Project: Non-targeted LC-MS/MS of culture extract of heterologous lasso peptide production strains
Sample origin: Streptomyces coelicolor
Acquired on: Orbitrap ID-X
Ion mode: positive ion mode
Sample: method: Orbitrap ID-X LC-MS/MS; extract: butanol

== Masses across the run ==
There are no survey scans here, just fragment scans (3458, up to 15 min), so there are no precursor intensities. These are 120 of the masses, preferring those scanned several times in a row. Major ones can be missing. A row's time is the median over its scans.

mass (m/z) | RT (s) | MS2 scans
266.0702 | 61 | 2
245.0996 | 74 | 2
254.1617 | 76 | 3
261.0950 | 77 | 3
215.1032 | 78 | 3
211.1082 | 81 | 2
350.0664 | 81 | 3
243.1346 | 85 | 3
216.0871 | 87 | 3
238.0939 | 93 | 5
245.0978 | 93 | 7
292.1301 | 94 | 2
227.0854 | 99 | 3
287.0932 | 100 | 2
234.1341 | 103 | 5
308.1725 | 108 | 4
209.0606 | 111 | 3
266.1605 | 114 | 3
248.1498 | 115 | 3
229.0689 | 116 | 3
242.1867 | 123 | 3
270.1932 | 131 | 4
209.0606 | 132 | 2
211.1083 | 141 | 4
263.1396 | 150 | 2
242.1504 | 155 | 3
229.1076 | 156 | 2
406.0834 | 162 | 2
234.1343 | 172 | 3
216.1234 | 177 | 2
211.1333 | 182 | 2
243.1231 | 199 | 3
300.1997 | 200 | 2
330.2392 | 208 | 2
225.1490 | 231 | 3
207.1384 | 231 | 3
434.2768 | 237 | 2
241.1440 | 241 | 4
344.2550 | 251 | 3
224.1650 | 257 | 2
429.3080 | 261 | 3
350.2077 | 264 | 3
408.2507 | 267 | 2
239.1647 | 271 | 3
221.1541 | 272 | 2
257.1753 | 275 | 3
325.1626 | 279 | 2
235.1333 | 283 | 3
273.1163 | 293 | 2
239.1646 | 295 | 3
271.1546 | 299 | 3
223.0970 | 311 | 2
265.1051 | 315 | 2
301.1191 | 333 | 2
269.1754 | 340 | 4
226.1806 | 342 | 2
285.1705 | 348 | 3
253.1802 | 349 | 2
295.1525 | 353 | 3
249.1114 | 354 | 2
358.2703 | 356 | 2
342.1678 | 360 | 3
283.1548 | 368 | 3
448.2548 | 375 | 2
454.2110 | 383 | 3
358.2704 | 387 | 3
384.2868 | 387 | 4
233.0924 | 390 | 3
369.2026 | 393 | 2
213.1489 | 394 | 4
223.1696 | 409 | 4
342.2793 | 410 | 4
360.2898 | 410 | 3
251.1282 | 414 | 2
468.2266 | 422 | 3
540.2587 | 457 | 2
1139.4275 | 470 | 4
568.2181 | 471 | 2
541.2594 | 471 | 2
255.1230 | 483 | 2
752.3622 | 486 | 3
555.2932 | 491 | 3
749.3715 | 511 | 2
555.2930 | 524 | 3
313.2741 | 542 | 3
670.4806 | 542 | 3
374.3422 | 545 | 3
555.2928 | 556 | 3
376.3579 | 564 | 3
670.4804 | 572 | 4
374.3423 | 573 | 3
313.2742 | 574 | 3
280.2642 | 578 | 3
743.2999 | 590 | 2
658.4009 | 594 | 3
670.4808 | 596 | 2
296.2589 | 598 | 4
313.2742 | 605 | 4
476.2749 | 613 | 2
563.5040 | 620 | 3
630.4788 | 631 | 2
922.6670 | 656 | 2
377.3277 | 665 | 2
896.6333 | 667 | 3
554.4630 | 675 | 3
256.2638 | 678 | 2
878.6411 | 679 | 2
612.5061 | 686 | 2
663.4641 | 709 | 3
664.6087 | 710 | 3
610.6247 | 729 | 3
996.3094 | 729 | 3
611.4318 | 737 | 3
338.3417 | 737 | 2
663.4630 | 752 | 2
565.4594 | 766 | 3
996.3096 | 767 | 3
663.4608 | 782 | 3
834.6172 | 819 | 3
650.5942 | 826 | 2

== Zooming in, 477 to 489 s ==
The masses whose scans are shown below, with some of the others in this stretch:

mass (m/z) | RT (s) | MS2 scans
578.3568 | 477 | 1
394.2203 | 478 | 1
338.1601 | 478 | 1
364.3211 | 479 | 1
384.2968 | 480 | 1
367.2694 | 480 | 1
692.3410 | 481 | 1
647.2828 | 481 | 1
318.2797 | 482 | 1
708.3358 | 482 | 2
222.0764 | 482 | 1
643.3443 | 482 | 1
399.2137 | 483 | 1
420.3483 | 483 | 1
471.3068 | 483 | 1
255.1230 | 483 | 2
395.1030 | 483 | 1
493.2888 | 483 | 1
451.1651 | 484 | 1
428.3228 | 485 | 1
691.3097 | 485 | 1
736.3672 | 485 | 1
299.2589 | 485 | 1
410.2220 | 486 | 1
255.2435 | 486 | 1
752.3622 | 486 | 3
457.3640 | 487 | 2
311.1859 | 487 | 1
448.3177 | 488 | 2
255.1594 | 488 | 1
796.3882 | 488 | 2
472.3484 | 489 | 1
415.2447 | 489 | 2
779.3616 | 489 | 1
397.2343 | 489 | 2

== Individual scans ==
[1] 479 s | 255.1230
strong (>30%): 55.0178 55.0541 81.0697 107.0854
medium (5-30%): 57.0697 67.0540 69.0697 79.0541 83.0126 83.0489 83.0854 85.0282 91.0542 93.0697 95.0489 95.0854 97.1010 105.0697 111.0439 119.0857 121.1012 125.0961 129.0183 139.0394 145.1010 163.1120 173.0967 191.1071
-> Ion formula C13H19O5+; adduct and structure open.
Annotated peaks:
  55.0178 C3H3O+
  55.0541 C4H7+
  57.0697 C4H9+ (C9H10O5 lost)
  67.0540 C5H7+ (C8H12O5 lost)
  69.0697 C5H9+ (C8H10O5 lost)
  79.0541 C6H7+ (C7H12O5 lost)
  81.0697 C6H9+ (C7H10O5 lost)
  83.0126 C4H3O2+ (C9H16O3 lost)
  83.0489 C5H7O+ (C8H12O4 lost)
  83.0854 C6H11+ (C7H8O5 lost)
  85.0282 C4H5O2+ (C9H14O3 lost)
  91.0542 C7H7+ (C6H12O5 lost)
  93.0697 C7H9+ (C6H10O5 lost)
  95.0489 C6H7O+ (C7H12O4 lost)
  95.0854 C7H11+ (C6H8O5 lost)
  97.1010 C7H13+ (C6H6O5 lost)
  105.0697 C8H9+ (C5H10O5 lost)
  107.0854 C8H11+ (C5H8O5 lost)
  111.0439 C6H7O2+ (C7H12O3 lost)
  119.0857 C9H11+ (C4H8O5 lost)
  121.1012 C9H13+ (C4H6O5 lost)
  125.0961 C8H13O+ (C5H6O4 lost)
  129.0183 C5H5O4+ (C8H14O lost)
  139.0394 C7H7O3+ (C6H12O2 lost)
  145.1010 C11H13+ (C2H6O5 lost)
  163.1120 C11H15O+ (C2H4O4 lost)
  173.0967 C12H13O+
  191.1071 C12H15O2+ (CH2O2 + H2O lost)

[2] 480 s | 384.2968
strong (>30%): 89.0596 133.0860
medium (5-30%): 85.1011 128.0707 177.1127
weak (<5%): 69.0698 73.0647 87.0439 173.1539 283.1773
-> C18H42NO7+; most likely C18H38O7 as [M+NH4]+. No structure assigned. Likely class: Organooxygen compounds.
Possible structures for C18H38O7 [M+NH4]+ (probability):
  CCCCCCOCCOCCOCCOCCOCCOCCO: 0.16
  CCC(C)CCOCCOCCOCCOCCOCCOCCO: 0.10
  CC(C)CCCOCCOCCOCCOCCOCCOCCO (in silico): 0.04
  other: 0.70
Annotated peaks:
  69.0698 C5H9+
  73.0647 C4H9O+
  85.1011 C6H13+
  89.0596 C4H9O2+
  133.0860 C6H13O3+
  173.1539 C10H21O2+
  177.1127 C8H17O4+

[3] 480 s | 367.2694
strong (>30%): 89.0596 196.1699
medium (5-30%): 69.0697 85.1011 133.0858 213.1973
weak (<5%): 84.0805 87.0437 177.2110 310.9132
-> Appears at about the same time as scan 2, and the two masses fit one molecule, C18H38O7, as [M+NH4]+ there and [M+H]+ here. The ion is then C18H39O7+.
Possible structures for C18H38O7 [M+H]+ (probability):
  CCC(C)CCOCCOCCOCCOCCOCCOCCO: 0.09
  CCCCCCOCCOCCOCCOCCOCCOCCO: 0.08
  other: 0.83
Annotated peaks:
  69.0697 C5H9+
  85.1011 C6H13+
  89.0596 C4H9O2+
  133.0858 C6H13O3+

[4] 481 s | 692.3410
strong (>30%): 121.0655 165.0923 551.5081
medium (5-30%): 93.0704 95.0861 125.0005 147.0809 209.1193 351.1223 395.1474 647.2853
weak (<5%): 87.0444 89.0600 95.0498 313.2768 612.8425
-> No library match. No confident formula. By mass alone: 95.0861 C7H11+, 93.0704 C7H9+.

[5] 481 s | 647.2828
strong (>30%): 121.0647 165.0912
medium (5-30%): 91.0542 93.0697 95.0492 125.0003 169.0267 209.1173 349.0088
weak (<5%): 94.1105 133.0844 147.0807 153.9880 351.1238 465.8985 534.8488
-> Tentative composition C30H48O13P+.
Possible structures for C30H47O13P [M+H]+ (probability):
  O=P(O)(OCCOCCOCCOCCOCCOc1ccccc1)OCCOCCOCCOCCOc1ccccc1 (in silico): 0.14
  other: 0.86
Annotated peaks:
  91.0542 C7H7+
  93.0697 C7H9+
  95.0492 C6H7O+
  121.0647 C8H9O+
  125.0003 C2H6O4P+
  147.0807 C10H11O+
  165.0912 C10H13O2+
  169.0267 C4H10O5P+
  209.1173 C12H17O3+

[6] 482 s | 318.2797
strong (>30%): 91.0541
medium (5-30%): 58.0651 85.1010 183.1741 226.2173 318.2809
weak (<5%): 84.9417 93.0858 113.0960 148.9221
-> Ion formula C21H36NO+; adduct and structure open. Likely class: Benzene and substituted derivatives.
Annotated peaks:
  58.0651 C3H8N+
  85.1010 C6H13+
  91.0541 C7H7+
  183.1741 C12H23O+ (C9H13N lost)
  226.2173 C14H28NO+ (C7H8 lost)
  318.2809 C21H36NO+ (precursor)

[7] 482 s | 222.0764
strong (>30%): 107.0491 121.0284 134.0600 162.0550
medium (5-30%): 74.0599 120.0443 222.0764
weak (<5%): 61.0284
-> C11H12NO4+; most likely C11H11NO4 as [M+H]+. No structure assigned.
Possible structures for C11H11NO4 [M+H]+ (probability):
  methyl-2-(2'-hydroxyphenyl)-2-oxazoline-, COC(=O)C1COC(c2ccccc2O)=N1: 0.21
  COC(=O)C1COC(c2ccc(O)cc2)=N1: 0.11
  other: 0.68
Annotated peaks:
  74.0599 C3H8NO+ (C8H4O3 lost)
  107.0491 C7H7O+ (C4H5NO3 lost)
  120.0443 C7H6NO+ (C4H6O3 lost)
  121.0284 C7H5O2+ (C4H7NO2 lost)
  134.0600 C8H8NO+ (C3H4O3 lost)
  162.0550 C9H8NO2+ (C2H4O2 lost)
  222.0764 C11H12NO4+ (precursor)

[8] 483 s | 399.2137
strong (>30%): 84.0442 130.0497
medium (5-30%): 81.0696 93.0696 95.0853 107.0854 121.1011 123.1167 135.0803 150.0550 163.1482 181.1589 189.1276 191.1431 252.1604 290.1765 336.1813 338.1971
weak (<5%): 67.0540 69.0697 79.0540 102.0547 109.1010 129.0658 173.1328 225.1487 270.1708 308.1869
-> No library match. Formula candidates: C19H31N2O7+ 0.41. By mass alone: 163.1482 C12H19+, 135.0803 C9H11O+, 130.0497 C5H8NO3+, 123.1167 C9H15+, 121.1011 C9H13+, 107.0854 C8H11+, 95.0853 C7H11+, 93.0696 C7H9+, 84.0442 C4H6NO+, 81.0696 C6H9+. Often a marker: 84.0442 (glutamate or glutamine fragment); isomers are possible.

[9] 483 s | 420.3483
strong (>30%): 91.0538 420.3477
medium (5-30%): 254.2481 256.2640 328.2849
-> Ion formula C26H46NO3+; adduct and structure open. Likely class: Benzene and substituted derivatives.
Annotated peaks:
  91.0538 C7H7+
  254.2481 C16H32NO+ (C10H14O2 lost)
  256.2640 C16H34NO+ (C10H12O2 lost)
  328.2849 C19H38NO3+ (C7H8 lost)
  420.3477 C26H46NO3+ (precursor)

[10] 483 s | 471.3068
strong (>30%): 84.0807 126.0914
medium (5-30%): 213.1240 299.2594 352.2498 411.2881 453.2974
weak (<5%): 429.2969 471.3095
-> Tentative composition C24H43N2O7+. Likely class: Carboxylic acids and derivatives.
Annotated peaks:
  84.0807 C5H10N+
  126.0914 C7H12NO+
  213.1240 C10H17N2O3+
  299.2594 C21H33N+•
  453.2974 C24H41N2O6+ (H2O lost)
  471.3095 C24H43N2O7+ (precursor)

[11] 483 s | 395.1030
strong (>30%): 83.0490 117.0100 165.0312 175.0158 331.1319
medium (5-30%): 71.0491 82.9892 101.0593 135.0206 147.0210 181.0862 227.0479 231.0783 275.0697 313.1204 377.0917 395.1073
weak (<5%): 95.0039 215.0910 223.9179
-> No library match. No confident formula. Losses from the precursor: H2O to 377.0917. By mass alone: 83.0490 C5H7O+, 71.0491 C4H7O+.

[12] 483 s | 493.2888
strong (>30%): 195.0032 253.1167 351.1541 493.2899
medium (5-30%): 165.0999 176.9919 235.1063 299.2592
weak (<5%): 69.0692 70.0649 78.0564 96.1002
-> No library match. No confident formula. By mass alone: 70.0649 C4H8N+, 69.0692 C5H9+.

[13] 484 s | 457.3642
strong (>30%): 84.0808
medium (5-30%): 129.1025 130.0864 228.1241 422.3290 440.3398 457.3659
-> C25H49N2O5+; most likely C25H48N2O5 as [M+H]+. No structure assigned.
Annotated peaks:
  84.0808 C5H10N+
  129.1025 C6H13N2O+
  130.0864 C6H12NO2+
  457.3659 C25H49N2O5+ (precursor)

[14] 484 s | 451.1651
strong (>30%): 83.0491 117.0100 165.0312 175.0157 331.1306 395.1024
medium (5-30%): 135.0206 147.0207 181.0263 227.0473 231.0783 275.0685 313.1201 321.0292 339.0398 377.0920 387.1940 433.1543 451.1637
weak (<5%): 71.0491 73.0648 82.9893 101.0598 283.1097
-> Tentative composition C19H33O8P2+.
Annotated peaks:
  73.0648 C4H9O+
  82.9893 H4O3P+
  83.0491 C5H7O+
  135.0206 C4H8O3P+
  147.0207 C5H8O3P+
  165.0312 C5H10O4P+
  175.0157 C6H8O4P+
  181.0263 C5H10O5P+
  227.0473 C10H12O4P+
  231.0783 C10H16O4P+
  313.1201 C15H22O5P+ (C4H11O3P lost)
  321.0292 C11H15O7P2+ (C8H18O lost)
  339.0398 C11H17O8P2+ (C8H16 lost)
  377.0920 C15H23O7P2+ (C4H10O lost)
  395.1024 C15H25O8P2+ (C4H8 lost)
  433.1543 C19H31O7P2+ (H2O lost)
  451.1637 C19H33O8P2+ (precursor)

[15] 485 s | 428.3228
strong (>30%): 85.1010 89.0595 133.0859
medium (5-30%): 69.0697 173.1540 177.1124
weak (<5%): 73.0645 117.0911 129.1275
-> C20H46NO8+; most likely C20H42O8 as [M+NH4]+. No structure assigned. Likely class: Organooxygen compounds.
Possible structures for C20H42O8 [M+NH4]+ (probability):
  CCCCCCOCCOCCOCCOCCOCCOCCOCCO: 0.47
  CCC(C)CCOCCOCCOCCOCCOCCOCCOCCO: 0.12
  other: 0.41
Annotated peaks:
  69.0697 C5H9+
  85.1010 C6H13+
  89.0595 C4H9O2+
  117.0911 C6H13O2+
  133.0859 C6H13O3+
  173.1540 C10H21O2+
  177.1124 C8H17O4+

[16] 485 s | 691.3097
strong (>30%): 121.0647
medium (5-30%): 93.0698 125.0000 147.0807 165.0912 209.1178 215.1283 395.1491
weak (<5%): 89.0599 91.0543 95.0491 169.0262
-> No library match. No confident formula. By mass alone: 165.0912 C10H13O2+, 121.0647 C8H9O+, 93.0698 C7H9+.

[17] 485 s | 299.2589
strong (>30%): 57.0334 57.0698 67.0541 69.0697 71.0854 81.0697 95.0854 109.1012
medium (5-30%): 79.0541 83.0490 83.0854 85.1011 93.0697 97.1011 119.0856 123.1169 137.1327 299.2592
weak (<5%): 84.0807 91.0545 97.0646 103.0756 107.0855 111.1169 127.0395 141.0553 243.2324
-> Ion formula C18H35O3+; adduct and structure open. Likely class: Glycerolipids.
Annotated peaks:
  57.0334 C3H5O+
  57.0698 C4H9+
  67.0541 C5H7+
  69.0697 C5H9+
  71.0854 C5H11+
  79.0541 C6H7+
  81.0697 C6H9+
  83.0490 C5H7O+
  83.0854 C6H11+
  85.1011 C6H13+
  93.0697 C7H9+
  95.0854 C7H11+
  97.1011 C7H13+
  109.1012 C8H13+ (C10H22O3 lost)
  111.1169 C8H15+ (C10H20O3 lost)
  119.0856 C9H11+
  123.1169 C9H15+ (C9H20O3 lost)
  137.1327 C10H17+ (C8H18O3 lost)
  243.2324 C15H31O2+ (C3H4O lost)
  299.2592 C18H35O3+ (precursor)

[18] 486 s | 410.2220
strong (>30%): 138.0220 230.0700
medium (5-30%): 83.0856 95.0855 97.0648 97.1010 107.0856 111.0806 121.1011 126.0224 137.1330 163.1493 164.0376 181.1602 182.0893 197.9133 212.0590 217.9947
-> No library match. No confident formula. By mass alone: 137.1330 C10H17+, 121.1011 C9H13+, 111.0806 C7H11O+, 107.0856 C8H11+, 97.1010 C7H13+, 97.0648 C6H9O+, 95.0855 C7H11+, 83.0856 C6H11+.

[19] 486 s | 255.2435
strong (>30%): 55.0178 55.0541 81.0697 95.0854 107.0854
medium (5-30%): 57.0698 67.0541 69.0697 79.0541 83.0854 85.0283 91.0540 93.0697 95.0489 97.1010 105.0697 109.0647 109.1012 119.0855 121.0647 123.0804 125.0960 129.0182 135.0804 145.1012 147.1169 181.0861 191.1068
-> Tentative composition C15H31N2O+. This scan alone may not settle the call.
Annotated peaks:
  55.0178 C3H3O+
  55.0541 C4H7+
  57.0698 C4H9+ (C11H22N2O lost)
  67.0541 C5H7+ (C10H24N2O lost)
  69.0697 C5H9+ (C10H22N2O lost)
  79.0541 C6H7+
  81.0697 C6H9+ (C9H22N2O lost)
  83.0854 C6H11+ (C9H20N2O lost)
  91.0540 C7H7+
  93.0697 C7H9+
  95.0489 C6H7O+
  95.0854 C7H11+ (C8H20N2O lost)
  97.1010 C7H13+ (C8H18N2O lost)
  105.0697 C8H9+
  107.0854 C8H11+
  109.0647 C7H9O+
  109.1012 C8H13+ (C7H18N2O lost)
  119.0855 C9H11+
  121.0647 C8H9O+
  123.0804 C8H11O+
  125.0960 C8H13O+ (C7H18N2 lost)
  135.0804 C9H11O+

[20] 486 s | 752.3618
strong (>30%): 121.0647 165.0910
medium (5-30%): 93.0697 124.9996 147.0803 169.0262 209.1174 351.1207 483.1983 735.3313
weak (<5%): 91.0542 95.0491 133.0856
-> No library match. No confident formula. By mass alone: 121.0647 C8H9O+, 93.0697 C7H9+.

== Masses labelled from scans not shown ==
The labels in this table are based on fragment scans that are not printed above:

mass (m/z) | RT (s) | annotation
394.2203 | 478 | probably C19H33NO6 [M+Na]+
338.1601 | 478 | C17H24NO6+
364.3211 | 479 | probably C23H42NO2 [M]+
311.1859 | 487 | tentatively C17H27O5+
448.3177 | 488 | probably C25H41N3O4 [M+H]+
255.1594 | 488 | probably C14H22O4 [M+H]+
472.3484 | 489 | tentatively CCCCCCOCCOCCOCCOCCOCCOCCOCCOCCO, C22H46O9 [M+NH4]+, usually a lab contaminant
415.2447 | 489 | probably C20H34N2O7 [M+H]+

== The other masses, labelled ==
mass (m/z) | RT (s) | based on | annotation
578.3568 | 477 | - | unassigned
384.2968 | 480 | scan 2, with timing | probably [M+NH4]+ of the molecule that gives 367.2694 (C18H38O7)
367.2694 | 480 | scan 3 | probably C18H38O7 [M+H]+
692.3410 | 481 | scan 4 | unassigned
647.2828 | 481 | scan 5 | tentatively C30H48O13P+
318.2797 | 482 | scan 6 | C21H36NO+
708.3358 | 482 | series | likely an ethoxylated polymer, in a series with steps of C2H4O
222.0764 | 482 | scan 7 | probably C11H11NO4 [M+H]+
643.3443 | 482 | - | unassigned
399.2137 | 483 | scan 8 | unassigned
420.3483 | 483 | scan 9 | C26H46NO3+
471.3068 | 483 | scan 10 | tentatively C24H43N2O7+
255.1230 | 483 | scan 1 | C13H19O5+
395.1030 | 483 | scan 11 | unassigned
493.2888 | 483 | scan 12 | unassigned
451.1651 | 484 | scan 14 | tentatively C19H33O8P2+
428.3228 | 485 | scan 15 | probably C20H42O8 [M+NH4]+
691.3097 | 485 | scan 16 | unassigned
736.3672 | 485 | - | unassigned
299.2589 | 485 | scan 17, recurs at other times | C18H35O3+ (perhaps background, or a peak's tail)
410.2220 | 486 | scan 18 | unassigned
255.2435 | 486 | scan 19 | tentatively C15H31N2O+
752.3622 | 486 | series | likely an ethoxylated polymer, in a series with steps of C2H4O
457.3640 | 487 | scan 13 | probably C25H48N2O5 [M+H]+
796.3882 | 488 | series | likely an ethoxylated polymer, in a series with steps of C2H4O
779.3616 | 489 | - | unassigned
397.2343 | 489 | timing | probably [M+H-H2O]+ of the molecule that gives 415.2447 (C20H34N2O7)

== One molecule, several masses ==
- At 480 s, 2 masses probably come from one molecule, C18H38O7: 367.2694 [M+H]+ and 384.2968 [M+NH4]+.
- At 489 s, 2 masses probably come from one molecule, C20H34N2O7: 415.2447 [M+H]+ and 397.2343 [M+H-H2O]+.